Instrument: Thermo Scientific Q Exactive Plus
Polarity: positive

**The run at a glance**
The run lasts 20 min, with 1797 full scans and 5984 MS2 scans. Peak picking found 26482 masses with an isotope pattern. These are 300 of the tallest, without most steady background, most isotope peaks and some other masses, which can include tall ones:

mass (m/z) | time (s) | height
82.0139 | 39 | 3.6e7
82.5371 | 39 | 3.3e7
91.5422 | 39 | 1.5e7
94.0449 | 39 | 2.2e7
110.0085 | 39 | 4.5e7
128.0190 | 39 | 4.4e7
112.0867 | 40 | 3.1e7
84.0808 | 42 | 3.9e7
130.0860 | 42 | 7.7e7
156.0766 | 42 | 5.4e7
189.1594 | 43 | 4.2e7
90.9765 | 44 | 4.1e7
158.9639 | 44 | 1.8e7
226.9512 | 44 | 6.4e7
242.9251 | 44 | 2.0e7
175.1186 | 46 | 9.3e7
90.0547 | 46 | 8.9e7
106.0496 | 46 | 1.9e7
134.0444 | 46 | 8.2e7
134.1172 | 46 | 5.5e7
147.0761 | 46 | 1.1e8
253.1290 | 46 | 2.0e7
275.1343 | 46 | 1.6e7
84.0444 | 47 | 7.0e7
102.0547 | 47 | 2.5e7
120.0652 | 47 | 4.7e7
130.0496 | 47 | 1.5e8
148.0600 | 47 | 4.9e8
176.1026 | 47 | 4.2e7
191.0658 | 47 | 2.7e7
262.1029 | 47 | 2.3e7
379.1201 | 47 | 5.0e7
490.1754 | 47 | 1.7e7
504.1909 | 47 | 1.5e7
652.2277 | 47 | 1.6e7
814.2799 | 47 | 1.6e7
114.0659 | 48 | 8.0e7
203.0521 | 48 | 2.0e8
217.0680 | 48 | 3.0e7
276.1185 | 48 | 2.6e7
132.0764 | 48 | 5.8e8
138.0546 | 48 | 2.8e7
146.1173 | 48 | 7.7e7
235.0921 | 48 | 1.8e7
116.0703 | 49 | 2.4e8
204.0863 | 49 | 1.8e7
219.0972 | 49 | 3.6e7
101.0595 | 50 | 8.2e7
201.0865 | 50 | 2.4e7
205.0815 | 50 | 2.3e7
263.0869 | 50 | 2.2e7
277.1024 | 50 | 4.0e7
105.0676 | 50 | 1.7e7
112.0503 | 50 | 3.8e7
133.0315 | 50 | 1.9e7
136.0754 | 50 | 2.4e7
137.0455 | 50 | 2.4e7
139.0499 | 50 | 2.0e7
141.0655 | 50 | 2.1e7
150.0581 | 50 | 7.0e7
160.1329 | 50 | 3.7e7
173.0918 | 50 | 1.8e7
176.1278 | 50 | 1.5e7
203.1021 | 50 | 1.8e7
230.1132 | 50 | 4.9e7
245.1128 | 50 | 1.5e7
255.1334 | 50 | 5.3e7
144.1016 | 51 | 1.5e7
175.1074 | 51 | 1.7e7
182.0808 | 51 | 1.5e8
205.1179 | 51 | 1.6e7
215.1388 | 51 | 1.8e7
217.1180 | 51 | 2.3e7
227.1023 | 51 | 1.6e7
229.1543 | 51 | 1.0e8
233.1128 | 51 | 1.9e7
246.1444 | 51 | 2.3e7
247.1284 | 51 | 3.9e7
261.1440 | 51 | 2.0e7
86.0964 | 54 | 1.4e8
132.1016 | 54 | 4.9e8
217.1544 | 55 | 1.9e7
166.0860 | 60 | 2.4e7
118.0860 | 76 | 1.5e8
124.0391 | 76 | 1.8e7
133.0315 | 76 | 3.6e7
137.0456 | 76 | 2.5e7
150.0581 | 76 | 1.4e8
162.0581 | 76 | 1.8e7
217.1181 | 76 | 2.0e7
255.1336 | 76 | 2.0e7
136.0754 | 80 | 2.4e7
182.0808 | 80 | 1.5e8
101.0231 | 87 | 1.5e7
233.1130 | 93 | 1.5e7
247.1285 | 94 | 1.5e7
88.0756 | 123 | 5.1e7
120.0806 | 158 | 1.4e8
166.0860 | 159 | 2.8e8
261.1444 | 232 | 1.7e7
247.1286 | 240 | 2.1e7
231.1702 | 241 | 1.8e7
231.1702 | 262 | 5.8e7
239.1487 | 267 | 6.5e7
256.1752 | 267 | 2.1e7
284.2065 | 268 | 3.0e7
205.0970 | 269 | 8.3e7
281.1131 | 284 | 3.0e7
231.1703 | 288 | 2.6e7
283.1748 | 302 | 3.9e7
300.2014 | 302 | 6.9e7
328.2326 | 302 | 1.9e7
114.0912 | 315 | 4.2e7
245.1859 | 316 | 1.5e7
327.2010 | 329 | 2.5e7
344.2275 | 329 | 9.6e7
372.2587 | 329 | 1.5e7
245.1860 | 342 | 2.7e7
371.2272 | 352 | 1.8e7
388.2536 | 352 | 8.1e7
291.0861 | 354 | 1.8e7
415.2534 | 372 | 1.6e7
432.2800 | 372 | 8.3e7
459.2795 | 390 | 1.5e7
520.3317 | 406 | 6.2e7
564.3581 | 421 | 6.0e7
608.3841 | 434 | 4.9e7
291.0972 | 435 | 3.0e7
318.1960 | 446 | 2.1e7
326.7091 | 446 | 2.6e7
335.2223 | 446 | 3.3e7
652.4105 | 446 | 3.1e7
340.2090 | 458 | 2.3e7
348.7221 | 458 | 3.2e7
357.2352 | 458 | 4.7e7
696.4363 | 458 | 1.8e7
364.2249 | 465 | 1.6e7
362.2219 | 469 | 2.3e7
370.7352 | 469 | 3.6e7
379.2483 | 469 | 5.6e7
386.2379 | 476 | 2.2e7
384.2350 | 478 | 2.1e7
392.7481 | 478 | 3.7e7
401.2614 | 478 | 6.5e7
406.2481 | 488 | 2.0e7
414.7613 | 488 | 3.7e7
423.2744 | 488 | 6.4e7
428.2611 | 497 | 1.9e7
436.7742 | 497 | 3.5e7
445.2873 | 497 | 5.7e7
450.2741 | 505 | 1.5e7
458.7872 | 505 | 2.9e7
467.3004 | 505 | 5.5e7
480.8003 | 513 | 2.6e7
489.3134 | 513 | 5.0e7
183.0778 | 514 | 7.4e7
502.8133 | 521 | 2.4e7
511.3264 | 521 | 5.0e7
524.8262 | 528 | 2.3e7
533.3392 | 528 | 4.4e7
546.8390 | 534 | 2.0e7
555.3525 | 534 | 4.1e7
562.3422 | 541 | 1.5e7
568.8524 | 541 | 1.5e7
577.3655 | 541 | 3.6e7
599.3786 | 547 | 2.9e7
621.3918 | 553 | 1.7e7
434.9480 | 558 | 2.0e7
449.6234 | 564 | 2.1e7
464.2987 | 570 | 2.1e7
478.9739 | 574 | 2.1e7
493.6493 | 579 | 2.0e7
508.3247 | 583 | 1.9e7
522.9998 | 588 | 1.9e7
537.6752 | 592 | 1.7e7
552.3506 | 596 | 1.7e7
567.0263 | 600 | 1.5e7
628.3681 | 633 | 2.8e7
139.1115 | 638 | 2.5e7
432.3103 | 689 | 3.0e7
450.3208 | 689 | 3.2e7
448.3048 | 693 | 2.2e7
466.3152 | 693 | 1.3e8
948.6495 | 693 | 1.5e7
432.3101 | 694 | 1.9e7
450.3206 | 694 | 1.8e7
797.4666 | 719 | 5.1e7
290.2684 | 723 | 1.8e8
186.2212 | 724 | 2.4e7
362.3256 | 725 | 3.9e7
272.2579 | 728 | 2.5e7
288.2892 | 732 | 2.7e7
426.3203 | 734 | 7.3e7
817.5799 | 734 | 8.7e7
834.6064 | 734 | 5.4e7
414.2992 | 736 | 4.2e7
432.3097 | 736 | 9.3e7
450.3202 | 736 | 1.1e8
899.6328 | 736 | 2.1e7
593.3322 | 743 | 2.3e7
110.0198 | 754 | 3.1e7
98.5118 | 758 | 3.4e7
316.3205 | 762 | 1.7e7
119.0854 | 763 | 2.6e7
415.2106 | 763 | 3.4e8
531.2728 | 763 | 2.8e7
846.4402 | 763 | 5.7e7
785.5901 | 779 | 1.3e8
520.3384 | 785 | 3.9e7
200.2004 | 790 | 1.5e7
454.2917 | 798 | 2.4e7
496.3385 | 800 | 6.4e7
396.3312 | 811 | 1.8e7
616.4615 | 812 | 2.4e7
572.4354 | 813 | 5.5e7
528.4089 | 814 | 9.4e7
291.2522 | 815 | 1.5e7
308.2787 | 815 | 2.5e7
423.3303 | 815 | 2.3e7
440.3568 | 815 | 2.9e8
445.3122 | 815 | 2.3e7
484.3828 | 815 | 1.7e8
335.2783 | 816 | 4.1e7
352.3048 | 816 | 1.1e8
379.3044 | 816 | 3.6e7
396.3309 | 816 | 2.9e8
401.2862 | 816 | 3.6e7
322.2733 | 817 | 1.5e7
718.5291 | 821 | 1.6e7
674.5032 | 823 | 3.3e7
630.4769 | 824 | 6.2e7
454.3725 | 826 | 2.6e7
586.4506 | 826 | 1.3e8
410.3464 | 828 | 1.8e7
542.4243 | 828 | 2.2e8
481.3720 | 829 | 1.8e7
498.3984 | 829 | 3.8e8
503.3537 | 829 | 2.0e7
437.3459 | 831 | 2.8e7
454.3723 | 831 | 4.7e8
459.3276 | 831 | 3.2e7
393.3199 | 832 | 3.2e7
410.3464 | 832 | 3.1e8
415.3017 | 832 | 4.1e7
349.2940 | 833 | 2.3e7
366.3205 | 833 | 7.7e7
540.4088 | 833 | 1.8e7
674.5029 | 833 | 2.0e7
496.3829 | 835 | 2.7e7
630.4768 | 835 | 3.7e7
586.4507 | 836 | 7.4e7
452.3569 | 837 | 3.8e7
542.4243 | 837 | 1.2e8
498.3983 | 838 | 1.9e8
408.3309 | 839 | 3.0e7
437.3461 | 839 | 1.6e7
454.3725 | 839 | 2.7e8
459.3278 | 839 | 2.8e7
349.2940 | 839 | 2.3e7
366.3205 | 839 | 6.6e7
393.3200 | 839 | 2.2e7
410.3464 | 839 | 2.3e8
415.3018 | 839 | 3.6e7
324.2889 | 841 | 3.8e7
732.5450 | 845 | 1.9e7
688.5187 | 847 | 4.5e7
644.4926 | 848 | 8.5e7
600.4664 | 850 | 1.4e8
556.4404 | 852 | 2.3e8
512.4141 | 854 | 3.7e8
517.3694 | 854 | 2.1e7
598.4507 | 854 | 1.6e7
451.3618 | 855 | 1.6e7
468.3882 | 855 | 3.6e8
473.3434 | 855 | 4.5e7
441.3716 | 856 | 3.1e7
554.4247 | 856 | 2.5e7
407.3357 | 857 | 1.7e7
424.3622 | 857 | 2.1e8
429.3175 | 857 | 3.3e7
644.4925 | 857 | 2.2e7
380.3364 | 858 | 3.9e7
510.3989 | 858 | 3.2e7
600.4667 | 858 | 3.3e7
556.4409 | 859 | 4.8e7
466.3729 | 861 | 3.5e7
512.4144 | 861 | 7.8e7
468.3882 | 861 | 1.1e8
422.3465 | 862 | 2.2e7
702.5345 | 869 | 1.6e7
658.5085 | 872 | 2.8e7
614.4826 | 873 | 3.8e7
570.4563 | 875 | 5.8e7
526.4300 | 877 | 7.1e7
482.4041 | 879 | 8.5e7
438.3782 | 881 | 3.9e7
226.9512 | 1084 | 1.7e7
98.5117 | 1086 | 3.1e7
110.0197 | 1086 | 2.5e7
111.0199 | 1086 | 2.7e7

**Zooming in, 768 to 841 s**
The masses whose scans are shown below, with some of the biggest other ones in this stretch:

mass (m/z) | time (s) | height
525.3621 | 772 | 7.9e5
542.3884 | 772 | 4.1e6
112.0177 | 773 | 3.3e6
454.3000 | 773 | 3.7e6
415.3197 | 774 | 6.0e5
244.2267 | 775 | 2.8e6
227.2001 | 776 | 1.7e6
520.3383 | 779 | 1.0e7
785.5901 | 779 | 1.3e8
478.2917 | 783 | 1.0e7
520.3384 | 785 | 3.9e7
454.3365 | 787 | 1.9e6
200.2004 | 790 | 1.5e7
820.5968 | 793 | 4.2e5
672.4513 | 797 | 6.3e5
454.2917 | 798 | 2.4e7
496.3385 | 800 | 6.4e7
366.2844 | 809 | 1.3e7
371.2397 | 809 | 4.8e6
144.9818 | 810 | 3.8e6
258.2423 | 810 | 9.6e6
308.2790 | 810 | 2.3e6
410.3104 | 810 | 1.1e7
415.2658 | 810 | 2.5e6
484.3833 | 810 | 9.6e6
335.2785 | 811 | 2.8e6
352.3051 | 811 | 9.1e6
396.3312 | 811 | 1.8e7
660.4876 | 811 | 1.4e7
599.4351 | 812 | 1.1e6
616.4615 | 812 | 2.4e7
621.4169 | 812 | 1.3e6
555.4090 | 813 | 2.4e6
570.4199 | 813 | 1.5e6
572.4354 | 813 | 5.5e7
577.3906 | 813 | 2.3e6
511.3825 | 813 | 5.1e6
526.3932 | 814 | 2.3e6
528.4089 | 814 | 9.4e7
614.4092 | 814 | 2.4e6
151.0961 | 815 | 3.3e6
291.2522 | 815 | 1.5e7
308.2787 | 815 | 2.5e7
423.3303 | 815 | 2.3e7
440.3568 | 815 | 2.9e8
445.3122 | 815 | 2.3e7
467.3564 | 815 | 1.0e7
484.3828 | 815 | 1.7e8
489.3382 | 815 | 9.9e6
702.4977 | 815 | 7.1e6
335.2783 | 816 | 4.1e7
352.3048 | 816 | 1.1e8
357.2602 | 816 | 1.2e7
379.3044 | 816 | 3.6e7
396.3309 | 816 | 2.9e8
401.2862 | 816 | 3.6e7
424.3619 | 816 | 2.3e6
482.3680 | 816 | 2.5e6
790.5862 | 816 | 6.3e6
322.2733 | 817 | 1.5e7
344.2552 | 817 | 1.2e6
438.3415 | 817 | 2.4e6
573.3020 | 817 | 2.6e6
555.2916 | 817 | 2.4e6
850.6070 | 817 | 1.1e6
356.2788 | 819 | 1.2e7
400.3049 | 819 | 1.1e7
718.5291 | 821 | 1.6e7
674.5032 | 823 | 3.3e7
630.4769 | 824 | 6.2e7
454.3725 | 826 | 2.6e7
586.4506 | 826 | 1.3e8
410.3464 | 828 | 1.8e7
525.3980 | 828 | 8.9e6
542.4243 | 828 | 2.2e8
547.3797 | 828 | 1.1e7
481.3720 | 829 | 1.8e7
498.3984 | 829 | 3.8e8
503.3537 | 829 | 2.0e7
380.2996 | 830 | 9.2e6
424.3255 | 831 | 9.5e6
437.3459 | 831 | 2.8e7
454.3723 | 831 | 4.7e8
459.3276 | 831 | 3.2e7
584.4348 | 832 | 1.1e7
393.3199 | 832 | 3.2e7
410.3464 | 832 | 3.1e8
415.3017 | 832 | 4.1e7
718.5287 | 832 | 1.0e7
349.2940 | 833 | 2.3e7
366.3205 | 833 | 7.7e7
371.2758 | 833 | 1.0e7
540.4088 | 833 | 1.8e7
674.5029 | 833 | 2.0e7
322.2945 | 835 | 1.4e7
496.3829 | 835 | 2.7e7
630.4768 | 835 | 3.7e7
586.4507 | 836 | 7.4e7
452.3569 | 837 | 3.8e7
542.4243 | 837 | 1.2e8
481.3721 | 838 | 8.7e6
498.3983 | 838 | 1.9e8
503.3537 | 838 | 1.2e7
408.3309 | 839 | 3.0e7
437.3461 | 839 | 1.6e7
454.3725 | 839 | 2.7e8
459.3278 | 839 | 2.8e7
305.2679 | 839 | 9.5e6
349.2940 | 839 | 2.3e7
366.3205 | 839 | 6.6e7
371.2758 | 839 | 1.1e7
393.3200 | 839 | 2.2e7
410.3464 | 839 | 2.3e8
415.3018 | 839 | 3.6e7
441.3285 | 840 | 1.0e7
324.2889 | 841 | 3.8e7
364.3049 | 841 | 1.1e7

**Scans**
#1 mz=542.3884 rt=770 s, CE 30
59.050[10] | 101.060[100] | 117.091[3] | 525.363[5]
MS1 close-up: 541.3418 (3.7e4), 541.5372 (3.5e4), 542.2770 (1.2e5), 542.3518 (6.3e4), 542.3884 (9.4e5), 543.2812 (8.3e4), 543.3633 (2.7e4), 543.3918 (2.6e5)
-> C26H56NO10+; most likely C26H52O10 as [M+NH4]+. No structure assigned. Class: Carboxylic acids and derivatives.
Chance of each structure for C26H52O10 [M+NH4]+:
- CC(=O)OCC(C)OCC(C)OCC(C)OCC(C)OCC(C)OCC(C)OCC(C)OCC(C)O (in silico), p=15%
- CC(=O)OCCCOCCCOCCCOCCCOCCCOCCCOCCCOCCCO, p=9%
- CC(=O)OC(C)COC(C)COC(C)COC(C)COC(C)COC(C)COC(C)COC(C)CO (in silico), p=3%
- other, p=73%

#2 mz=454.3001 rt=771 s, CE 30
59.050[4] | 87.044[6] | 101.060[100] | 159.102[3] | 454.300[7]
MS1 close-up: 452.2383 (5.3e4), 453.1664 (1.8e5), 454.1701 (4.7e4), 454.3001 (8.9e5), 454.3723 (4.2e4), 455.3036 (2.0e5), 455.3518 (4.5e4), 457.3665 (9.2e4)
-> Formula C21H40O9 ([M+NH4]+), rings plus double bonds: 2. No structure assigned.

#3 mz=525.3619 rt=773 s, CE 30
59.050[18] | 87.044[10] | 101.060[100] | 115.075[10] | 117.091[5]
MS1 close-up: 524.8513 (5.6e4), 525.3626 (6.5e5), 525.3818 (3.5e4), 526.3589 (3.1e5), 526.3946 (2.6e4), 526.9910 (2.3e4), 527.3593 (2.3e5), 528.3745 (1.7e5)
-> Appears at about the same time as scan 1, and together they fit one molecule, C26H52O10, as [M+NH4]+ there and [M+H]+ here. So this ion is probably C26H53O10+.
Chance of each structure for C26H52O10 [M+H]+:
- CC(=O)OCCCOCCCOCCCOCCCOCCCOCCCOCCCOCCCO, p=14%
- other, p=86%

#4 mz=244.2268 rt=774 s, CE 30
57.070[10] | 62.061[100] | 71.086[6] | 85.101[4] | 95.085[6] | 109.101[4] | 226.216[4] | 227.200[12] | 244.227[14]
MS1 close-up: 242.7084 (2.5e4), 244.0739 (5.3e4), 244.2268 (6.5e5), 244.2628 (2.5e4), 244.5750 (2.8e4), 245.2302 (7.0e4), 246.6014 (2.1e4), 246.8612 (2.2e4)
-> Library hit: N-lauroylethanolamine; C14H29NO2; [M+H]+; CCCCCCCCCCCC(=O)NCCO. In shorthand, NAE 12:0. Chain isomers are possible.

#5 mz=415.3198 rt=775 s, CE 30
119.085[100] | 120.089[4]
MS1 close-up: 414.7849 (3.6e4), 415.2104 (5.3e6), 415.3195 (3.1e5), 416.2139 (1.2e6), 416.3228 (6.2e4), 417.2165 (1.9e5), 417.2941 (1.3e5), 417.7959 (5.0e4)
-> The ion is C27H43O3+.
Chance of each structure:
- 3beta-HYDROXYISOALLOSPIROST-9(11)-ENE, CC1CCC2(OC1)OC1CC3C4CCC5CC(O)CCC5(C)C4=CCC3(C)C1C2C as [M+H]+, p=15%
- Delta4-dafachronate, CC(CCCC(C)C1CCC2C3CCC4=CC(=O)CCC4(C)C3CCC12C)C(=O)O as [M+H]+, p=4%
- CCC1C(O)C2C(CC(O)C3(C)C(C(C)CC(C)C(=O)O)CCC23)C2(C)CCC(O)CC12 as [M+H-2H2O]+, p=3%
- other, p=78%

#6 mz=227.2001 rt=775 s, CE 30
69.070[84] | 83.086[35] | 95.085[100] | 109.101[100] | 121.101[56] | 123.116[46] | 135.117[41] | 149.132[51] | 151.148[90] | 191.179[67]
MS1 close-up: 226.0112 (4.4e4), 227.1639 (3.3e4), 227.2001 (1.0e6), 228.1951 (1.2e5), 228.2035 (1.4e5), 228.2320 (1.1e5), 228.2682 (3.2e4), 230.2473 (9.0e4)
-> Elutes with scan 4, and together they fit one molecule, C14H29NO2, as [M+H]+ there and [M+H-NH3]+ here. That would make the ion C14H27O2+.

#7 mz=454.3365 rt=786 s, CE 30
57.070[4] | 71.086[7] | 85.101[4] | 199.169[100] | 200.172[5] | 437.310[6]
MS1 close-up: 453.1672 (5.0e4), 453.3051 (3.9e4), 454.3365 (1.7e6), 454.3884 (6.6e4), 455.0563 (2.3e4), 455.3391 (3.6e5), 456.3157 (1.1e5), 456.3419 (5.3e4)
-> Likely CCCCCCCCCC(=O)OCCOCCOCCOCCOCCOCCO (C22H44O8, [M+NH4]+).
Chance of each structure for C22H44O8 [M+NH4]+:
- CCCCCCCCCC(=O)OCCOCCOCCOCCOCCOCCO, p=76%
- other, p=24%

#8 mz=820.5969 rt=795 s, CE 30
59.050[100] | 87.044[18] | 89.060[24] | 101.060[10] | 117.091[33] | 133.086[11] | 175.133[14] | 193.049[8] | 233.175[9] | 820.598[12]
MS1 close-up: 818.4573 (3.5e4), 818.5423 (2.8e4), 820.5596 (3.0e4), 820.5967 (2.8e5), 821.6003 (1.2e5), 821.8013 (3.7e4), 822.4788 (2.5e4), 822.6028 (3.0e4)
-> Assigned ions: 117.091 C6H13O2+, 89.060 C4H9O2+, 59.050 C3H7O+. Tentative composition C40H86NO15+.
Chance of each structure for C40H82O15 [M+NH4]+:
- COCC(O)COC(C)COC(C)COC(C)COC(C)COC(C)COC(C)COC(C)COC(C)COC(C)COC(C)COC(C)COC(C)CO, p=32%
- other, p=68%

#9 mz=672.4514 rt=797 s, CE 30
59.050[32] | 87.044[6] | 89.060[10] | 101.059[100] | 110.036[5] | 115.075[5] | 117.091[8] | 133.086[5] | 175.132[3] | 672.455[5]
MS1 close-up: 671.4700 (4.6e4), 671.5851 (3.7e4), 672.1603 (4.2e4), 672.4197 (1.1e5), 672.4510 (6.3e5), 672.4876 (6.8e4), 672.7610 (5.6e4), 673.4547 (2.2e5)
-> Small ions: 117.091 C6H13O2+, 101.059 C5H9O2+, 89.060 C4H9O2+, 87.044 C4H7O2+, 59.050 C3H7O+. Formula candidates: C32H66NO13+, score 0.88. Top candidate: [M+NH4]+ of C32H62O13. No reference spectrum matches.

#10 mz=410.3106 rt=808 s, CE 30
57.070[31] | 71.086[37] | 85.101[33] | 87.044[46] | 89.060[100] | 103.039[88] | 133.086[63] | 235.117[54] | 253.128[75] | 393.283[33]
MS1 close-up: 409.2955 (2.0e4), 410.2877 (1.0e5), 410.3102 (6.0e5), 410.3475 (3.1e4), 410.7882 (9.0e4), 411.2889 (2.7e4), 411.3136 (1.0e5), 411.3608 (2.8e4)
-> Losses from the precursor: NH3 to 393.283. Tentatively 2-[2-[2-[2-(2-decoxyethoxy)ethoxy]ethoxy]ethoxy]acetic acid, CCCCCCCCCCOCCOCCOCCOCCOCC(=O)O or a related isomer (C20H40O7, [M+NH4]+).

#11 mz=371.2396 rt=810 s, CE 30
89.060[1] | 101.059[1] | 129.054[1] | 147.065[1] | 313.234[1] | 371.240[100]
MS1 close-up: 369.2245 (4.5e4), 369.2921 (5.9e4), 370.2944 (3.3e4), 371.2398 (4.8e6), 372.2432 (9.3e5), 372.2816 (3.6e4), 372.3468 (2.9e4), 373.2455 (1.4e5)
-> Tentative composition C18H36NaO6+. This scan alone may not settle the call.

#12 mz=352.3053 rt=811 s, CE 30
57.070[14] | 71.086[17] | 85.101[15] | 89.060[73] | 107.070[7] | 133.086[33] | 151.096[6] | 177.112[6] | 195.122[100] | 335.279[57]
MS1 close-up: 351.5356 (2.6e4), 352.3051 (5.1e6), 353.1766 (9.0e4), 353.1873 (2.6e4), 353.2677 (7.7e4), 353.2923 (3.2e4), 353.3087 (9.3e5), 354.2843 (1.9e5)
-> C18H42NO5+; most likely C18H38O5 as [M+NH4]+. No structure assigned.
Chance of each structure for C18H38O5 [M+NH4]+:
- 2-[2-[2-(2-decoxyethoxy)ethoxy]ethoxy]ethanol, CCCCCCCCCCOCCOCCOCCOCCO, p=37%
- 2-[2-[2-[2-(8-methylnonoxy)ethoxy]ethoxy]ethoxy]ethanol, CC(C)CCCCCCCOCCOCCOCCOCCO, p=5%
- other, p=58%

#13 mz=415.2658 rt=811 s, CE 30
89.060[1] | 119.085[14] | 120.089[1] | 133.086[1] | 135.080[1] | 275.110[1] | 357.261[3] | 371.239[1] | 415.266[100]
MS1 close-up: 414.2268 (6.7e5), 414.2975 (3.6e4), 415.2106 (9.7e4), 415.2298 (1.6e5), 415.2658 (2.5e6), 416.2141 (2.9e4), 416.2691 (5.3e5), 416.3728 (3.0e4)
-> Elutes with scan 10, and the two masses fit one molecule, C20H40O7, as [M+NH4]+ there and [M+Na]+ here. Tentatively 2-[2-[2-[2-(2-decoxyethoxy)ethoxy]ethoxy]ethoxy]acetic acid, CCCCCCCCCCOCCOCCOCCOCCOCC(=O)O or a related isomer (C20H40O7, [M+Na]+).

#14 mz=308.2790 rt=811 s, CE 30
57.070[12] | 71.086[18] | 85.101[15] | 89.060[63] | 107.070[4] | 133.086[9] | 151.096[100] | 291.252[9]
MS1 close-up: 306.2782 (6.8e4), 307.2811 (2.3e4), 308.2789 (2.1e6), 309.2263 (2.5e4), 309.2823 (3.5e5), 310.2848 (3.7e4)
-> Fragment formulas: 151.096 C6H15O4+, 85.101 C6H13+, 71.086 C5H11+, 57.070 C4H9+. C16H38NO4+; most likely C16H34O4 as [M+NH4]+. No structure assigned.
Chance of each structure for C16H34O4 [M+NH4]+:
- 2-[2-(2-decoxyethoxy)ethoxy]ethanol, CCCCCCCCCCOCCOCCOCCO, p=49%
- 2-[2-[2-(8-methylnonoxy)ethoxy]ethoxy]ethanol, CC(C)CCCCCCCOCCOCCOCCO, p=14%
- 2-[2-[2-(3-methylnonoxy)ethoxy]ethoxy]ethanol, CCCCCCC(C)CCOCCOCCOCCO, p=6%
- 2-[2-[2-(7-methylnonoxy)ethoxy]ethoxy]ethanol, CCC(C)CCCCCCOCCOCCOCCO, p=4%
- other, p=27%

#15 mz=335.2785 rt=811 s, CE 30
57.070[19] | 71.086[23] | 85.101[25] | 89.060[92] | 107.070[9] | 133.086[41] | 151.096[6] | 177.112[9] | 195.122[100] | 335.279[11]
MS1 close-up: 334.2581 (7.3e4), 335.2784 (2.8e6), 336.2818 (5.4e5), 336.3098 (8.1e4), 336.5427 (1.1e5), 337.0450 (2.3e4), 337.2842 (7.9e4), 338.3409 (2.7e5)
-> Elutes with scan 12, and the two masses fit one molecule, C18H38O5, as [M+NH4]+ there and [M+H]+ here. So this ion is probably C18H39O5+.

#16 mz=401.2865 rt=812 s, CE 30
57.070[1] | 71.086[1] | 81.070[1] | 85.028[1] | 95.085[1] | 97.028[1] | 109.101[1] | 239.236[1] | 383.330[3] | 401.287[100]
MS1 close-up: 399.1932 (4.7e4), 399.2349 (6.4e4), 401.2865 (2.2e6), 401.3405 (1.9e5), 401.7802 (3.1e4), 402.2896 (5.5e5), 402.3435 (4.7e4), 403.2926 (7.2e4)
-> The ion is C20H42NaO6+. This ion alone may not settle the call.

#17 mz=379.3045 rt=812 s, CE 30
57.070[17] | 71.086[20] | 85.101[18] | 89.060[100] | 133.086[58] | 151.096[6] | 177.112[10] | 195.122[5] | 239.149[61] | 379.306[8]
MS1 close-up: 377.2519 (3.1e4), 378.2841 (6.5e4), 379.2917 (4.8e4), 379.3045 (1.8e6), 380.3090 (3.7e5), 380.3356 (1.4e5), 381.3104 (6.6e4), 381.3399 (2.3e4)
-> Appears at about the same time as scan 16, and the two masses fit one molecule, C20H42O6, as [M+Na]+ there and [M+H]+ here. So this ion is probably C20H43O6+.

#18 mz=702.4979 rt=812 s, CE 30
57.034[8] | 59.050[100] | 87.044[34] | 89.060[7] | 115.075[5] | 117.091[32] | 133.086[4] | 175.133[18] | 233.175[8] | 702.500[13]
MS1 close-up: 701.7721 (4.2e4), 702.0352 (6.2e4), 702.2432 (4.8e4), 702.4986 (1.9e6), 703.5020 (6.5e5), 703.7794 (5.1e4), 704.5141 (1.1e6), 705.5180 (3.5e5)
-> Tentative composition C34H72NO13+. The call may need more than this one scan.

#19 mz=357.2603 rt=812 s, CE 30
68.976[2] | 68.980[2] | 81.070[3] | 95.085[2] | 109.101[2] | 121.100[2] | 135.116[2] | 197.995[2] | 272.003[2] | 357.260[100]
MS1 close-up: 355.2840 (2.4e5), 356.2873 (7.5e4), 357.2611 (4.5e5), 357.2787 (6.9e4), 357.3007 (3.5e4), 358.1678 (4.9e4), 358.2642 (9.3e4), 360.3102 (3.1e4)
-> Tentatively 2-[2-[2-(2-decoxyethoxy)ethoxy]ethoxy]ethanol, CCCCCCCCCCOCCOCCOCCOCCO or a related isomer (C18H38O5, [M+Na]+). Class: Organooxygen compounds. This ion alone may not settle the call.

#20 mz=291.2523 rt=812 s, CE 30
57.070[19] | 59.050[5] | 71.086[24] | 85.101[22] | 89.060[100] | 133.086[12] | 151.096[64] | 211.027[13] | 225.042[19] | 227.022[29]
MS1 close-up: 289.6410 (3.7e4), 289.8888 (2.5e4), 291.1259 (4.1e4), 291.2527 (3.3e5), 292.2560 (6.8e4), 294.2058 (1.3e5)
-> Peaks explained: 151.096 C6H15O4+, 85.101 C6H13+, 71.086 C5H11+. C16H35O4+; most likely C16H34O4 as [M+H]+. No structure assigned. Class: Organooxygen compounds.
Chance of each structure for C16H34O4 [M+H]+:
- 2-[2-(2-decoxyethoxy)ethoxy]ethanol, CCCCCCCCCCOCCOCCOCCO, p=39%
- 2-[2-[2-(3-methylnonoxy)ethoxy]ethoxy]ethanol, CCCCCCC(C)CCOCCOCCOCCO, p=4%
- other, p=57%

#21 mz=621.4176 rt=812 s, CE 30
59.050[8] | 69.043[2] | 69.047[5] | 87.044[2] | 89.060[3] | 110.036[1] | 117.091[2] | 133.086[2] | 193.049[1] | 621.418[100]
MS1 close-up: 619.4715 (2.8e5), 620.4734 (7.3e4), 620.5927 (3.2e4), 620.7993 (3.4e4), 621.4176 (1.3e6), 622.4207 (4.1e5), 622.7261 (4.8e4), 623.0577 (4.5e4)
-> Tentatively CCCCCCCCCCOCCOCCOCCOCCOCCOCCOCCOCCOCCOCCO or a related isomer (C30H62O11, [M+Na]+). This ion alone may not settle the call.

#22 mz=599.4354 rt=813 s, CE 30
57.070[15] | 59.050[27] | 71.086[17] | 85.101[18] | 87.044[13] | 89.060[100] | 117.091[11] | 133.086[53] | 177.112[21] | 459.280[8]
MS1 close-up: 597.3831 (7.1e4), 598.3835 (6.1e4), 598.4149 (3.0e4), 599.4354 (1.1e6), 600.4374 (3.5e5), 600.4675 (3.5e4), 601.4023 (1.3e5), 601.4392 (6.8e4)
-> Elutes with scan 21, and together they fit one molecule, C30H62O11, as [M+Na]+ there and [M+H]+ here. Fragment formulas: 177.112 C8H17O4+, 89.060 C4H9O2+, 85.101 C6H13+, 71.086 C5H11+, 59.050 C3H7O+, 57.070 C4H9+. Tentatively CCCCCCCCCCOCCOCCOCCOCCOCCOCCOCCOCCOCCOCCO or a related isomer (C30H62O11, [M+H]+).

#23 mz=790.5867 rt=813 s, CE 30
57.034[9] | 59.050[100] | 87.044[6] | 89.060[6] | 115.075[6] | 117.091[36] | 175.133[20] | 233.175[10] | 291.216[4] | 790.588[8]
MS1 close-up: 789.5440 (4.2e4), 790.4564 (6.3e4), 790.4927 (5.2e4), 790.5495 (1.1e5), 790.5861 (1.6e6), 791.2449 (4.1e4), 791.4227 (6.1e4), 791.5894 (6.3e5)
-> Likely CC(O)COC(C)COC(C)COC(C)COC(C)COC(C)COC(C)COC(C)COC(C)COC(C)COC(C)COC(C)COC(C)CO (C39H80O14, [M+NH4]+).
Chance of each structure for C39H80O14 [M+NH4]+:
- CC(O)COC(C)COC(C)COC(C)COC(C)COC(C)COC(C)COC(C)COC(C)COC(C)COC(C)COC(C)COC(C)CO, p=76%
- other, p=24%

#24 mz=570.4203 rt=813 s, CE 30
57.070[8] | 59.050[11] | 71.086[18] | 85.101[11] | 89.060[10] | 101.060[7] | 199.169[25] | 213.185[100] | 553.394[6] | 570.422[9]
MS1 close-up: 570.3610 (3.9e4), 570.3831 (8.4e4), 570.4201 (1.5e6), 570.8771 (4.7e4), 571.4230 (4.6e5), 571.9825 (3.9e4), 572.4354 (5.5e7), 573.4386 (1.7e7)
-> Tentative composition C28H60NO10+. The call may need more than this one scan.

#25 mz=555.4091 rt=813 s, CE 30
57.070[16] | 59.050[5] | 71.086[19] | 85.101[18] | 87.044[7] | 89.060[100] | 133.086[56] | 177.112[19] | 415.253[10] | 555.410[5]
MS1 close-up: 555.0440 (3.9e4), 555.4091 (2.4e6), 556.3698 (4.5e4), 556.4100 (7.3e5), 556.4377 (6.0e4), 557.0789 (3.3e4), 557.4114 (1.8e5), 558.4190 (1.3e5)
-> Tentatively CCCCCCCCCCOCCOCCOCCOCCOCCOCCOCCOCCOCCO or a related isomer (C28H58O10, [M+H]+).

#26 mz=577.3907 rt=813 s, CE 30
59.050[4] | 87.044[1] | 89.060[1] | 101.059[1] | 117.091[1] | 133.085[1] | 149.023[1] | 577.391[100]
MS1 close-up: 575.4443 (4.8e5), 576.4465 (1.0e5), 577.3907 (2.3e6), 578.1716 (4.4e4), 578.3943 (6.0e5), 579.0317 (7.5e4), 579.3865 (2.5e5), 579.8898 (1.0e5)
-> Appears at about the same time as scan 25, and the two masses fit one molecule, C28H58O10, as [M+H]+ there and [M+Na]+ here. So this ion is probably C28H58NaO10+.

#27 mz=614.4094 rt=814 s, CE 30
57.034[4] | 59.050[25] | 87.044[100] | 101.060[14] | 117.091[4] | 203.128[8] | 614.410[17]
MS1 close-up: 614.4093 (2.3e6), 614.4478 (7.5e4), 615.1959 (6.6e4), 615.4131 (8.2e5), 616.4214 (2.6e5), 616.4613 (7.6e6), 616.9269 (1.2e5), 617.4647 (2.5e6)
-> Tentative composition C29H60NO12+.

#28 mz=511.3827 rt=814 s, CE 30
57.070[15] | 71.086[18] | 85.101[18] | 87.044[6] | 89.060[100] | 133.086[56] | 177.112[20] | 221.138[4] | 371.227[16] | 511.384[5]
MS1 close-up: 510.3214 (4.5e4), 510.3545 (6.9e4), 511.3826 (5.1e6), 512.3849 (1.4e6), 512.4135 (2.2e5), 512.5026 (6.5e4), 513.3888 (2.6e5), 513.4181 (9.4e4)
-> Tentatively CCCCCCCCCCOCCOCCOCCOCCOCCOCCOCCOCCO or a related isomer (C26H54O9, [M+H]+).

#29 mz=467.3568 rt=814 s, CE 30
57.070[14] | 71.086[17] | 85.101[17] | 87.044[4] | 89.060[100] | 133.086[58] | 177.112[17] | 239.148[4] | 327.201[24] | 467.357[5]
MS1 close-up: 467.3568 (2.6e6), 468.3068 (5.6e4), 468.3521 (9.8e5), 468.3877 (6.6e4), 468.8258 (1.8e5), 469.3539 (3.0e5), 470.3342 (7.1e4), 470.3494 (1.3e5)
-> Assigned product ions: 327.201 C14H31O8+, 177.112 C8H17O4+, 89.060 C4H9O2+, 85.101 C6H13+, 71.086 C5H11+, 57.070 C4H9+. C24H51O8+; most likely C24H50O8 as [M+H]+. No structure assigned.
Chance of each structure for C24H50O8 [M+H]+:
- CCCCCCCCCCOCCOCCOCCOCCOCCOCCOCCO, p=47%
- other, p=53%

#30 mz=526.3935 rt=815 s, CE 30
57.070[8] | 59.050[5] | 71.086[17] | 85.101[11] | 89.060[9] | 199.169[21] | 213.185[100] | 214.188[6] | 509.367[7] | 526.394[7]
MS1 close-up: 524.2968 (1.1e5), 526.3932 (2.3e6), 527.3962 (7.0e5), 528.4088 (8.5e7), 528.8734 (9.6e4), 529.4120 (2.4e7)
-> Tentative composition C26H56NO9+. The call may need more than this one scan.
Chance of each structure for C26H52O9 [M+NH4]+:
- CCCCCCCCCCCC(=O)OCCOCCOCCOCCOCCOCCOCCO, p=41%
- other, p=59%

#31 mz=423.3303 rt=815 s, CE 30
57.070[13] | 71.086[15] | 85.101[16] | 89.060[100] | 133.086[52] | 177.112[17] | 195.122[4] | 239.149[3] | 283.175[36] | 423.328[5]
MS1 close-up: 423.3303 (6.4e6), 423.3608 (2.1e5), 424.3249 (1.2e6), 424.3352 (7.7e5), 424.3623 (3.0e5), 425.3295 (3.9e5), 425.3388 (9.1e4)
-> Peaks explained: 283.175 C12H27O7+, 177.112 C8H17O4+, 89.060 C4H9O2+, 85.101 C6H13+. Tentatively CCCCCCCCCCOCCOCCOCCOCCOCCOCCO or a related isomer (C22H46O7, [M+H]+). Class: Organooxygen compounds.

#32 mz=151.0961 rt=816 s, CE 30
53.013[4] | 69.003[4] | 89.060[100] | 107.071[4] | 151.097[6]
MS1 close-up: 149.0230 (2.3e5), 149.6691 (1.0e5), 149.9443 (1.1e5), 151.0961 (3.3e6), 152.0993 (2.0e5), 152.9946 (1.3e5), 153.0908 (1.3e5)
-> Appears at about the same time as scan 20, which has this ion among its fragments, so it may be a piece broken off in the ion source. From this scan alone: C6H15O4+; most likely C6H14O4 as [M+H]+. No structure assigned.
Chance of each structure for C6H14O4 [M+H]+:
- Triethylene glycol, OCCOCCOCCO, p=41%
- other, p=59%

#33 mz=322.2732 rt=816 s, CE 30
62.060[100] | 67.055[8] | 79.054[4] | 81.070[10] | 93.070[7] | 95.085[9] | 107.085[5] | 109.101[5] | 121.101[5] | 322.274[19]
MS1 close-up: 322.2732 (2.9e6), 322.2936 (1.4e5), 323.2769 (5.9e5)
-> Assigned ions: 95.085 C7H11+, 81.070 C6H9+, 67.055 C5H7+, 62.060 C2H8NO+. Tentatively the lipid NAE 18:3 (C20H35NO2, [M+H]+).

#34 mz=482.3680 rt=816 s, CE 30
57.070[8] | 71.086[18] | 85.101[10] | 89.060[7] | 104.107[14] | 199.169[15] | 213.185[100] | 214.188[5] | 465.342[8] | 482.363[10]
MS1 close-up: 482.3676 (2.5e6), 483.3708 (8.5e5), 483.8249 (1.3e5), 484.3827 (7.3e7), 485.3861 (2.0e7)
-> Fragment formulas: 465.342 C24H49O8+, 213.185 C13H25O2+, 199.169 C12H23O2+, 85.101 C6H13+, 71.086 C5H11+, 57.070 C4H9+. The ion is C24H52NO8+.

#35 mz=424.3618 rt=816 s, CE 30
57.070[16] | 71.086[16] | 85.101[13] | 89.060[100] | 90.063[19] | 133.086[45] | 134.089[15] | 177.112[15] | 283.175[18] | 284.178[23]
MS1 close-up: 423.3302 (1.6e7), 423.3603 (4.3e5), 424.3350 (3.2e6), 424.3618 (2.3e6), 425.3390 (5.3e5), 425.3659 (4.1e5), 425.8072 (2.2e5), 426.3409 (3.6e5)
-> Fragments: 85.101 C6H13+, 71.086 C5H11+, 57.070 C4H9+. Tentatively Laureth-5, CCCCCCCCCCCCOCCOCCOCCOCCOCCO or a related isomer (C22H46O6, [M+NH4]+). The spectrum may be mixed.

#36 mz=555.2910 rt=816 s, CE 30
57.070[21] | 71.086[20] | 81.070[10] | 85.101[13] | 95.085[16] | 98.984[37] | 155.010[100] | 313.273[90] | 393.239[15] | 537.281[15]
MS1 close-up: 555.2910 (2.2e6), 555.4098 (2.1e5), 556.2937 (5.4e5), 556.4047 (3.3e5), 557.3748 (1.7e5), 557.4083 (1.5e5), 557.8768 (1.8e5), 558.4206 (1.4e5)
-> Losses from the precursor: H2O to 537.281, C6H10O5 to 393.239. Probably LPI 16:0, C25H49O12P, as [M+H-H2O]+.

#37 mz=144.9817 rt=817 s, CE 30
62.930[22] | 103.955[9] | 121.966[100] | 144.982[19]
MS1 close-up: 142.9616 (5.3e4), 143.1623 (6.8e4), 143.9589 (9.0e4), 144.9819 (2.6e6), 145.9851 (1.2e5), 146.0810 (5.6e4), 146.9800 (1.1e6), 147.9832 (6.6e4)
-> Likely inorganic or metal-containing ion.

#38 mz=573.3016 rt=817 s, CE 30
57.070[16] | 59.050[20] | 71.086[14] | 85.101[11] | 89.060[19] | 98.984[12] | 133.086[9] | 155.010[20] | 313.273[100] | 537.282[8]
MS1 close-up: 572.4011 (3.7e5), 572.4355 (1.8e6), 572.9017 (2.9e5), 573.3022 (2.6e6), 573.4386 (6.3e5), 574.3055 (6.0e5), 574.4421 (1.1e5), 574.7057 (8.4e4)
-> Comes out with scan 36, and the two masses fit one molecule, C25H49O12P, as [M+H-H2O]+ there and [M+H]+ here. Probably LPI 16:0, C25H49O12P, as [M+H]+. This scan alone may not settle the call.

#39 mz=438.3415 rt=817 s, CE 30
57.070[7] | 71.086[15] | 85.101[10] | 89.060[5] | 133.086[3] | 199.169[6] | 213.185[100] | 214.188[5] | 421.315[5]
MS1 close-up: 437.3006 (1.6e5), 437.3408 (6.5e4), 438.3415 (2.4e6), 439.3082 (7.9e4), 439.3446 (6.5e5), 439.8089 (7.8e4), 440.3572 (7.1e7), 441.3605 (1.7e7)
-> Tentative composition C22H48NO7+.

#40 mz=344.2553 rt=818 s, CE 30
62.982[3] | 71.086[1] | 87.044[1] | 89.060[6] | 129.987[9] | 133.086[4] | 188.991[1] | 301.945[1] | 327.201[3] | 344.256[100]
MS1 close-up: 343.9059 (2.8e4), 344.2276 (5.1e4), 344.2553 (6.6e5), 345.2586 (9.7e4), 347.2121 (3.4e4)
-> Comes out with scan 33, and the two masses fit one molecule, C20H35NO2, as [M+H]+ there and [M+Na]+ here. The ion is then C20H35NNaO2+.

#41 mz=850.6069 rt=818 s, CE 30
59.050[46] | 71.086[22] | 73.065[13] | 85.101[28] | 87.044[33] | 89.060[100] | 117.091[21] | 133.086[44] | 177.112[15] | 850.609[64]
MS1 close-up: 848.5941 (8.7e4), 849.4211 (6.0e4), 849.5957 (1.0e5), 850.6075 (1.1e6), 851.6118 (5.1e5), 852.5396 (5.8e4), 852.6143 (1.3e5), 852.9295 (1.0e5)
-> Tentative composition C41H88NO16+.

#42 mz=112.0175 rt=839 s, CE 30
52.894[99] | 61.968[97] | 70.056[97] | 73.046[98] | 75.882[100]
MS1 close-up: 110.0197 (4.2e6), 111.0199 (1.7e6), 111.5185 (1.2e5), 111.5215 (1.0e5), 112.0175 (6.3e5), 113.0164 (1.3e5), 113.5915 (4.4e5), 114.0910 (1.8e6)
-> Likely inorganic or metal-containing ion.

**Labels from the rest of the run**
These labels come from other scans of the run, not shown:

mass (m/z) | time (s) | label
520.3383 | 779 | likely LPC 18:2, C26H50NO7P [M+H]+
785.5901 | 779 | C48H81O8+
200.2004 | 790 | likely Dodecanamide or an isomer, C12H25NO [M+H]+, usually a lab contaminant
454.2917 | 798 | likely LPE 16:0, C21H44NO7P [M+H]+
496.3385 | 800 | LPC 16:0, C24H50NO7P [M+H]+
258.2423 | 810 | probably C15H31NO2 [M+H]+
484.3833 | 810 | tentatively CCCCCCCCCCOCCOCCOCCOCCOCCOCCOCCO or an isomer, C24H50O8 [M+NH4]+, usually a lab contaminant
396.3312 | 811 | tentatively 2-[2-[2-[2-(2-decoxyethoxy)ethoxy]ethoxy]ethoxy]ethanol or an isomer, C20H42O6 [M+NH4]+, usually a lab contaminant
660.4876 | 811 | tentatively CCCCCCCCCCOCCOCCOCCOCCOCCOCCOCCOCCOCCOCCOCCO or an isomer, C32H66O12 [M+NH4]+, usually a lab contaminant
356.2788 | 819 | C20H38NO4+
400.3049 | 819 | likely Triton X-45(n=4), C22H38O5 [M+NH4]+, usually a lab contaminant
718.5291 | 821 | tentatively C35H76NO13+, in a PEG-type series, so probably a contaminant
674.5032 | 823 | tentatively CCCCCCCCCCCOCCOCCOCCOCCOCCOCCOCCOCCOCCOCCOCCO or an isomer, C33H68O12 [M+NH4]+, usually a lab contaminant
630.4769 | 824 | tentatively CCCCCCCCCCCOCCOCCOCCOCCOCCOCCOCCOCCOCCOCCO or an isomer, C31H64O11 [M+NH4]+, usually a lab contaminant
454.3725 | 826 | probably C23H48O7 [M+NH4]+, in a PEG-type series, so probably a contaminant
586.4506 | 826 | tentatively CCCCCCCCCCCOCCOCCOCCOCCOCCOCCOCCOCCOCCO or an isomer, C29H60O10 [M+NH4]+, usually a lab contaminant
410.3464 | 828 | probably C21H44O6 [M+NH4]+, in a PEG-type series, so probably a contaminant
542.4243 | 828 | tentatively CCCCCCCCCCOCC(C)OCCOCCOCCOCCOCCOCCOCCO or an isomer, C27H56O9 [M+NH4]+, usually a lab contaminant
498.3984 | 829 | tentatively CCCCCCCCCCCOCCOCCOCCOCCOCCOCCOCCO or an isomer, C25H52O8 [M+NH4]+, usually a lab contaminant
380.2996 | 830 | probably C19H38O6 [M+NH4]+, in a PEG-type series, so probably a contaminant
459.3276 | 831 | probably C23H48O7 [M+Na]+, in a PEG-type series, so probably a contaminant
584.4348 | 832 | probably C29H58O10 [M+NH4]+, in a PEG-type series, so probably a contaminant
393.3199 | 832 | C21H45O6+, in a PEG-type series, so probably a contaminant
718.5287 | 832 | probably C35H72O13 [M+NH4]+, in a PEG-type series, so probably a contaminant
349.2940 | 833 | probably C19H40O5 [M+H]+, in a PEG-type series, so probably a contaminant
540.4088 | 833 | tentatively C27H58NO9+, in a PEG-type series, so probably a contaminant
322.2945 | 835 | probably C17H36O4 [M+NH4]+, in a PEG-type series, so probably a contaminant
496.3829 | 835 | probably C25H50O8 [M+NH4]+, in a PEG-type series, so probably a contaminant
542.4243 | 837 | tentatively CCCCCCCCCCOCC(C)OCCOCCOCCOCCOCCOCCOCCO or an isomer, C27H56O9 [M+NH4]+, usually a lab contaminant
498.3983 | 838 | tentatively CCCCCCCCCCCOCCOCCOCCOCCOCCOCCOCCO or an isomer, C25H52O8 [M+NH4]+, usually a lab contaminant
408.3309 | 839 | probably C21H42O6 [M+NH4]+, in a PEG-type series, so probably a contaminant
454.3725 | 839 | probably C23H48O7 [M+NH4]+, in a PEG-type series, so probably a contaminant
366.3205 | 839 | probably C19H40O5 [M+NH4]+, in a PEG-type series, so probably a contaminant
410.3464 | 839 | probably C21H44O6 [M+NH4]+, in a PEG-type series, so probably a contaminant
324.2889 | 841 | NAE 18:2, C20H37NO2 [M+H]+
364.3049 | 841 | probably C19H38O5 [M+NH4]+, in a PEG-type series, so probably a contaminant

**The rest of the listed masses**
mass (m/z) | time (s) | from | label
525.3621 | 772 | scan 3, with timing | probably [M+H]+ of the molecule that gives 542.3884 (C26H52O10), in a PEG-type series, so probably a contaminant
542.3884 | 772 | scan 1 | probably C26H52O10 [M+NH4]+, in a PEG-type series, so probably a contaminant
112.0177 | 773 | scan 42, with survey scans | probably an isotope peak of 110.0198
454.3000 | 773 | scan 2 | probably C21H40O9 [M+NH4]+
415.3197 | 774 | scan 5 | C27H43O3+
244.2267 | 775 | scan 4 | putatively N-lauroylethanolamine or an isomer, C14H29NO2 [M+H]+
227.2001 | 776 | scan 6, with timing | probably [M+H-NH3]+ of the molecule that gives 244.2267 (putatively N-lauroylethanolamine or an isomer)
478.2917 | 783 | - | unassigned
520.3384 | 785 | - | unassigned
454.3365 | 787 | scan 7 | likely CCCCCCCCCC(=O)OCCOCCOCCOCCOCCOCCO, C22H44O8 [M+NH4]+, usually a lab contaminant
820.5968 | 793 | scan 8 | tentatively C40H86NO15+
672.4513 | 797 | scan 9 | unassigned
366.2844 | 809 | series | probably an ethoxylated polymer, one of a series 44.026 Da apart in neutral mass
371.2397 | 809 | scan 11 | tentatively C18H36NaO6+
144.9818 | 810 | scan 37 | probably an inorganic or metal-containing ion
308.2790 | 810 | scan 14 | probably C16H34O4 [M+NH4]+
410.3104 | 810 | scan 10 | tentatively 2-[2-[2-[2-(2-decoxyethoxy)ethoxy]ethoxy]ethoxy]acetic acid or an isomer, C20H40O7 [M+NH4]+, usually a lab contaminant
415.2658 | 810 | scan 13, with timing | probably [M+Na]+ of the molecule that gives 410.3104 (C20H40O7), usually a lab contaminant
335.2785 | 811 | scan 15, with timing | probably [M+H]+ of the molecule that gives 352.3051 (C18H38O5), in a PEG-type series, so probably a contaminant
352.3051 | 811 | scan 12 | probably C18H38O5 [M+NH4]+, in a PEG-type series, so probably a contaminant
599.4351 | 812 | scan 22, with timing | probably [M+H]+ of the molecule that gives 621.4169 (tentatively CCCCCCCCCCOCCOCCOCCOCCOCCOCCOCCOCCOCCOCCO or an isomer), usually a lab contaminant
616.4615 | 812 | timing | probably [M+NH4]+ of the molecule that gives 621.4169 (tentatively CCCCCCCCCCOCCOCCOCCOCCOCCOCCOCCOCCOCCOCCO or an isomer), usually a lab contaminant
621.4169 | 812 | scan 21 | tentatively CCCCCCCCCCOCCOCCOCCOCCOCCOCCOCCOCCOCCOCCO or an isomer, C30H62O11 [M+Na]+, usually a lab contaminant
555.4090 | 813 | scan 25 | tentatively CCCCCCCCCCOCCOCCOCCOCCOCCOCCOCCOCCOCCO or an isomer, C28H58O10 [M+H]+, usually a lab contaminant
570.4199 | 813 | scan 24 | tentatively C28H60NO10+
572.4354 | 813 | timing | probably [M+NH4]+ of the molecule that gives 555.4090 (tentatively CCCCCCCCCCOCCOCCOCCOCCOCCOCCOCCOCCOCCO or an isomer), usually a lab contaminant
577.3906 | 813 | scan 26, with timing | probably [M+Na]+ of the molecule that gives 555.4090 (tentatively CCCCCCCCCCOCCOCCOCCOCCOCCOCCOCCOCCOCCO or an isomer), usually a lab contaminant
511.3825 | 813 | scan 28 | tentatively CCCCCCCCCCOCCOCCOCCOCCOCCOCCOCCOCCO or an isomer, C26H54O9 [M+H]+, usually a lab contaminant
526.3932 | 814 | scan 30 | tentatively C26H56NO9+
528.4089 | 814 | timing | probably [M+NH4]+ of the molecule that gives 511.3825 (tentatively CCCCCCCCCCOCCOCCOCCOCCOCCOCCOCCOCCO or an isomer), usually a lab contaminant
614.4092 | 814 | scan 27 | tentatively C29H60NO12+
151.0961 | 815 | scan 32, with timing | C6H15O4+, probably an in-source fragment of the molecule that gives 291.2522 (C16H34O4), in a PEG-type series, so probably a contaminant
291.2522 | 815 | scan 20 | probably C16H34O4 [M+H]+, in a PEG-type series, so probably a contaminant
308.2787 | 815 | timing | probably [M+NH4]+ of the molecule that gives 291.2522 (C16H34O4), in a PEG-type series, so probably a contaminant
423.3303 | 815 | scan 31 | tentatively CCCCCCCCCCOCCOCCOCCOCCOCCOCCO or an isomer, C22H46O7 [M+H]+, usually a lab contaminant
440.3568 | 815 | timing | probably [M+NH4]+ of the molecule that gives 423.3303 (tentatively CCCCCCCCCCOCCOCCOCCOCCOCCOCCO or an isomer), usually a lab contaminant
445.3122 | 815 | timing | probably [M+Na]+ of the molecule that gives 423.3303 (tentatively CCCCCCCCCCOCCOCCOCCOCCOCCOCCO or an isomer), usually a lab contaminant
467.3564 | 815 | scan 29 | probably C24H50O8 [M+H]+, in a PEG-type series, so probably a contaminant
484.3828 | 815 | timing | probably [M+NH4]+ of the molecule that gives 467.3564 (C24H50O8), in a PEG-type series, so probably a contaminant
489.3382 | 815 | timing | probably [M+Na]+ of the molecule that gives 467.3564 (C24H50O8), in a PEG-type series, so probably a contaminant
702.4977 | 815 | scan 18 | tentatively C34H72NO13+
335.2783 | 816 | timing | probably [M+H]+ of the molecule that gives 357.2602 (C18H38O5), usually a lab contaminant
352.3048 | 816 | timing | probably [M+NH4]+ of the molecule that gives 357.2602 (C18H38O5), usually a lab contaminant
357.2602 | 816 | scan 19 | tentatively 2-[2-[2-(2-decoxyethoxy)ethoxy]ethoxy]ethanol or an isomer, C18H38O5 [M+Na]+, usually a lab contaminant
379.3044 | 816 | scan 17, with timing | probably [M+H]+ of the molecule that gives 401.2862 (C20H42O6), in a PEG-type series, so probably a contaminant
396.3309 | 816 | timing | probably [M+NH4]+ of the molecule that gives 401.2862 (C20H42O6), in a PEG-type series, so probably a contaminant
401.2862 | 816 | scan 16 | probably C20H42NaO6+, which with 379.3044 and 396.3309 fits [M+Na]+ of C20H42O6, in a PEG-type series, so probably a contaminant
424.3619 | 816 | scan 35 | tentatively Laureth-5 or an isomer, C22H46O6 [M+NH4]+ (the spectrum may be mixed), usually a lab contaminant
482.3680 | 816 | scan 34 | C24H52NO8+
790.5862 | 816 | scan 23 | likely CC(O)COC(C)COC(C)COC(C)COC(C)COC(C)COC(C)COC(C)COC(C)COC(C)COC(C)COC(C)COC(C)CO, C39H80O14 [M+NH4]+, usually a lab contaminant
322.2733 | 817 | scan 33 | tentatively NAE 18:3, C20H35NO2 [M+H]+
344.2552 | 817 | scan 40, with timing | probably [M+Na]+ of the molecule that gives 322.2733 (tentatively NAE 18:3)
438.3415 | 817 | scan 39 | tentatively C22H48NO7+
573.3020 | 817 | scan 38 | likely LPI 16:0, C25H49O12P [M+H]+
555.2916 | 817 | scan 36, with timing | probably [M+H-H2O]+ of the molecule that gives 573.3020 (likely LPI 16:0)
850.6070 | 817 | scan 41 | tentatively C41H88NO16+
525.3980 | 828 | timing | probably [M+H]+ of the molecule that gives 542.4243 (tentatively CCCCCCCCCCOCC(C)OCCOCCOCCOCCOCCOCCOCCO or an isomer), usually a lab contaminant
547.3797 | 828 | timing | probably [M+Na]+ of the molecule that gives 542.4243 (tentatively CCCCCCCCCCOCC(C)OCCOCCOCCOCCOCCOCCOCCO or an isomer), usually a lab contaminant
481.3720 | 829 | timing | probably [M+H]+ of the molecule that gives 498.3984 (tentatively CCCCCCCCCCCOCCOCCOCCOCCOCCOCCOCCO or an isomer), usually a lab contaminant
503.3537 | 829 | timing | probably [M+Na]+ of the molecule that gives 498.3984 (tentatively CCCCCCCCCCCOCCOCCOCCOCCOCCOCCOCCO or an isomer), usually a lab contaminant
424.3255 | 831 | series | probably an ethoxylated polymer, one of a series 44.026 Da apart in neutral mass
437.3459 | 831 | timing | probably [M+H]+ of the molecule that gives 459.3276 (C23H48O7), in a PEG-type series, so probably a contaminant
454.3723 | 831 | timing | probably [M+NH4]+ of the molecule that gives 459.3276 (C23H48O7), in a PEG-type series, so probably a contaminant
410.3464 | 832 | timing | probably [M+NH4]+ of the molecule that gives 393.3199 (C21H44O6), in a PEG-type series, so probably a contaminant
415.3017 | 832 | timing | probably [M+Na]+ of the molecule that gives 393.3199 (C21H44O6), in a PEG-type series, so probably a contaminant
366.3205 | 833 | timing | probably [M+NH4]+ of the molecule that gives 349.2940 (C19H40O5), in a PEG-type series, so probably a contaminant
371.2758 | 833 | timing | probably [M+Na]+ of the molecule that gives 349.2940 (C19H40O5), in a PEG-type series, so probably a contaminant
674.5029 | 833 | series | probably an ethoxylated polymer, one of a series 44.026 Da apart in neutral mass
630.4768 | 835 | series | probably an ethoxylated polymer, one of a series 44.026 Da apart in neutral mass
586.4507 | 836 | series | probably an ethoxylated polymer, one of a series 44.026 Da apart in neutral mass
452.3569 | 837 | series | probably an ethoxylated polymer, one of a series 44.026 Da apart in neutral mass
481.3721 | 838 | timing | probably [M+H]+ of the molecule that gives 498.3983 (tentatively CCCCCCCCCCCOCCOCCOCCOCCOCCOCCOCCO or an isomer), usually a lab contaminant
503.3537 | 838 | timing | probably [M+Na]+ of the molecule that gives 498.3983 (tentatively CCCCCCCCCCCOCCOCCOCCOCCOCCOCCOCCO or an isomer), usually a lab contaminant
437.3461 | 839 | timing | probably [M+H]+ of the molecule that gives 454.3725 (C23H48O7), in a PEG-type series, so probably a contaminant
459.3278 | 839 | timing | probably [M+Na]+ of the molecule that gives 454.3725 (C23H48O7), in a PEG-type series, so probably a contaminant
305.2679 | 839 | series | probably an ethoxylated polymer, one of a series 44.026 Da apart in neutral mass
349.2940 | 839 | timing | probably [M+H]+ of the molecule that gives 366.3205 (C19H40O5), in a PEG-type series, so probably a contaminant
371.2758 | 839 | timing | probably [M+Na]+ of the molecule that gives 366.3205 (C19H40O5), in a PEG-type series, so probably a contaminant
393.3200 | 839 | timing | probably [M+H]+ of the molecule that gives 410.3464 (C21H44O6), in a PEG-type series, so probably a contaminant
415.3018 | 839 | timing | probably [M+Na]+ of the molecule that gives 410.3464 (C21H44O6), in a PEG-type series, so probably a contaminant
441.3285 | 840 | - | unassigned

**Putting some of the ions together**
- At 772 s, 2 masses probably come from one molecule, C26H52O10, in a PEG-type series, so probably a contaminant: 542.3884 [M+NH4]+ and 525.3621 [M+H]+.
- At 775 s, 2 masses probably come from one molecule, putatively N-lauroylethanolamine or an isomer (C14H29NO2): 244.2267 [M+H]+ and 227.2001 [M+H-NH3]+.
- At 810 s, 2 masses probably come from one molecule, tentatively 2-[2-[2-[2-(2-decoxyethoxy)ethoxy]ethoxy]ethoxy]acetic acid or an isomer (C20H40O7), usually a lab contaminant: 410.3104 [M+NH4]+ and 415.2658 [M+Na]+.
- At 811 s, 2 masses probably come from one molecule, C18H38O5, in a PEG-type series, so probably a contaminant: 352.3051 [M+NH4]+ and 335.2785 [M+H]+.
- At 812 s, 3 masses probably come from one molecule, tentatively CCCCCCCCCCOCCOCCOCCOCCOCCOCCOCCOCCOCCOCCO or an isomer (C30H62O11), usually a lab contaminant: 621.4169 [M+Na]+, 599.4351 [M+H]+ and 616.4615 [M+NH4]+.
- At 813 s, 3 masses probably come from one molecule, tentatively CCCCCCCCCCOCCOCCOCCOCCOCCOCCOCCOCCOCCO or an isomer (C28H58O10), usually a lab contaminant: 555.4090 [M+H]+, 577.3906 [M+Na]+ and 572.4354 [M+NH4]+.
- At 813 s, 2 masses probably come from one molecule, tentatively CCCCCCCCCCOCCOCCOCCOCCOCCOCCOCCOCCO or an isomer (C26H54O9), usually a lab contaminant: 511.3825 [M+H]+ and 528.4089 [M+NH4]+.
- At 815 s, 3 masses probably come from one molecule, tentatively CCCCCCCCCCOCCOCCOCCOCCOCCOCCO or an isomer (C22H46O7), usually a lab contaminant: 423.3303 [M+H]+, 445.3122 [M+Na]+ and 440.3568 [M+NH4]+.
- At 815 s, 3 masses probably come from one molecule, C16H34O4, in a PEG-type series, so probably a contaminant: 291.2522 [M+H]+, 308.2787 [M+NH4]+ and 151.0961 fragment.
- At 815 s, 3 masses probably come from one molecule, C24H50O8, in a PEG-type series, so probably a contaminant: 467.3564 [M+H]+, 489.3382 [M+Na]+ and 484.3828 [M+NH4]+.
- At 816 s, 3 masses probably come from one molecule, tentatively 2-[2-[2-(2-decoxyethoxy)ethoxy]ethoxy]ethanol or an isomer (C18H38O5), usually a lab contaminant: 357.2602 [M+Na]+, 335.2783 [M+H]+ and 352.3048 [M+NH4]+.
- At 816 s, 3 masses probably come from one molecule, C20H42O6, in a PEG-type series, so probably a contaminant: 401.2862 [M+Na]+, 379.3044 [M+H]+ and 396.3309 [M+NH4]+.
- At 817 s, 2 masses probably come from one molecule, likely LPI 16:0 (C25H49O12P): 573.3020 [M+H]+ and 555.2916 [M+H-H2O]+.
- At 817 s, 2 masses probably come from one molecule, tentatively NAE 18:3 (C20H35NO2): 322.2733 [M+H]+ and 344.2552 [M+Na]+.
- At 828 s, 3 masses probably come from one molecule, tentatively CCCCCCCCCCOCC(C)OCCOCCOCCOCCOCCOCCOCCO or an isomer (C27H56O9), usually a lab contaminant: 542.4243 [M+NH4]+, 525.3980 [M+H]+ and 547.3797 [M+Na]+.
- At 829 s, 3 masses probably come from one molecule, tentatively CCCCCCCCCCCOCCOCCOCCOCCOCCOCCOCCO or an isomer (C25H52O8), usually a lab contaminant: 498.3984 [M+NH4]+, 481.3720 [M+H]+ and 503.3537 [M+Na]+.
- At 831 s, 3 masses probably come from one molecule, C23H48O7, in a PEG-type series, so probably a contaminant: 459.3276 [M+Na]+, 437.3459 [M+H]+ and 454.3723 [M+NH4]+.
- At 832 s, 3 masses probably come from one molecule, C21H44O6, in a PEG-type series, so probably a contaminant: 393.3199 [M+H]+, 415.3017 [M+Na]+ and 410.3464 [M+NH4]+.
- At 833 s, 3 masses probably come from one molecule, C19H40O5, in a PEG-type series, so probably a contaminant: 349.2940 [M+H]+, 371.2758 [M+Na]+ and 366.3205 [M+NH4]+.
- At 838 s, 3 masses probably come from one molecule, tentatively CCCCCCCCCCCOCCOCCOCCOCCOCCOCCOCCO or an isomer (C25H52O8), usually a lab contaminant: 498.3983 [M+NH4]+, 481.3721 [M+H]+ and 503.3537 [M+Na]+.
- At 839 s, 3 masses probably come from one molecule, C23H48O7, in a PEG-type series, so probably a contaminant: 454.3725 [M+NH4]+, 437.3461 [M+H]+ and 459.3278 [M+Na]+.
- At 839 s, 3 masses probably come from one molecule, C21H44O6, in a PEG-type series, so probably a contaminant: 410.3464 [M+NH4]+, 393.3200 [M+H]+ and 415.3018 [M+Na]+.
- At 839 s, 3 masses probably come from one molecule, C19H40O5, in a PEG-type series, so probably a contaminant: 366.3205 [M+NH4]+, 349.2940 [M+H]+ and 371.2758 [M+Na]+.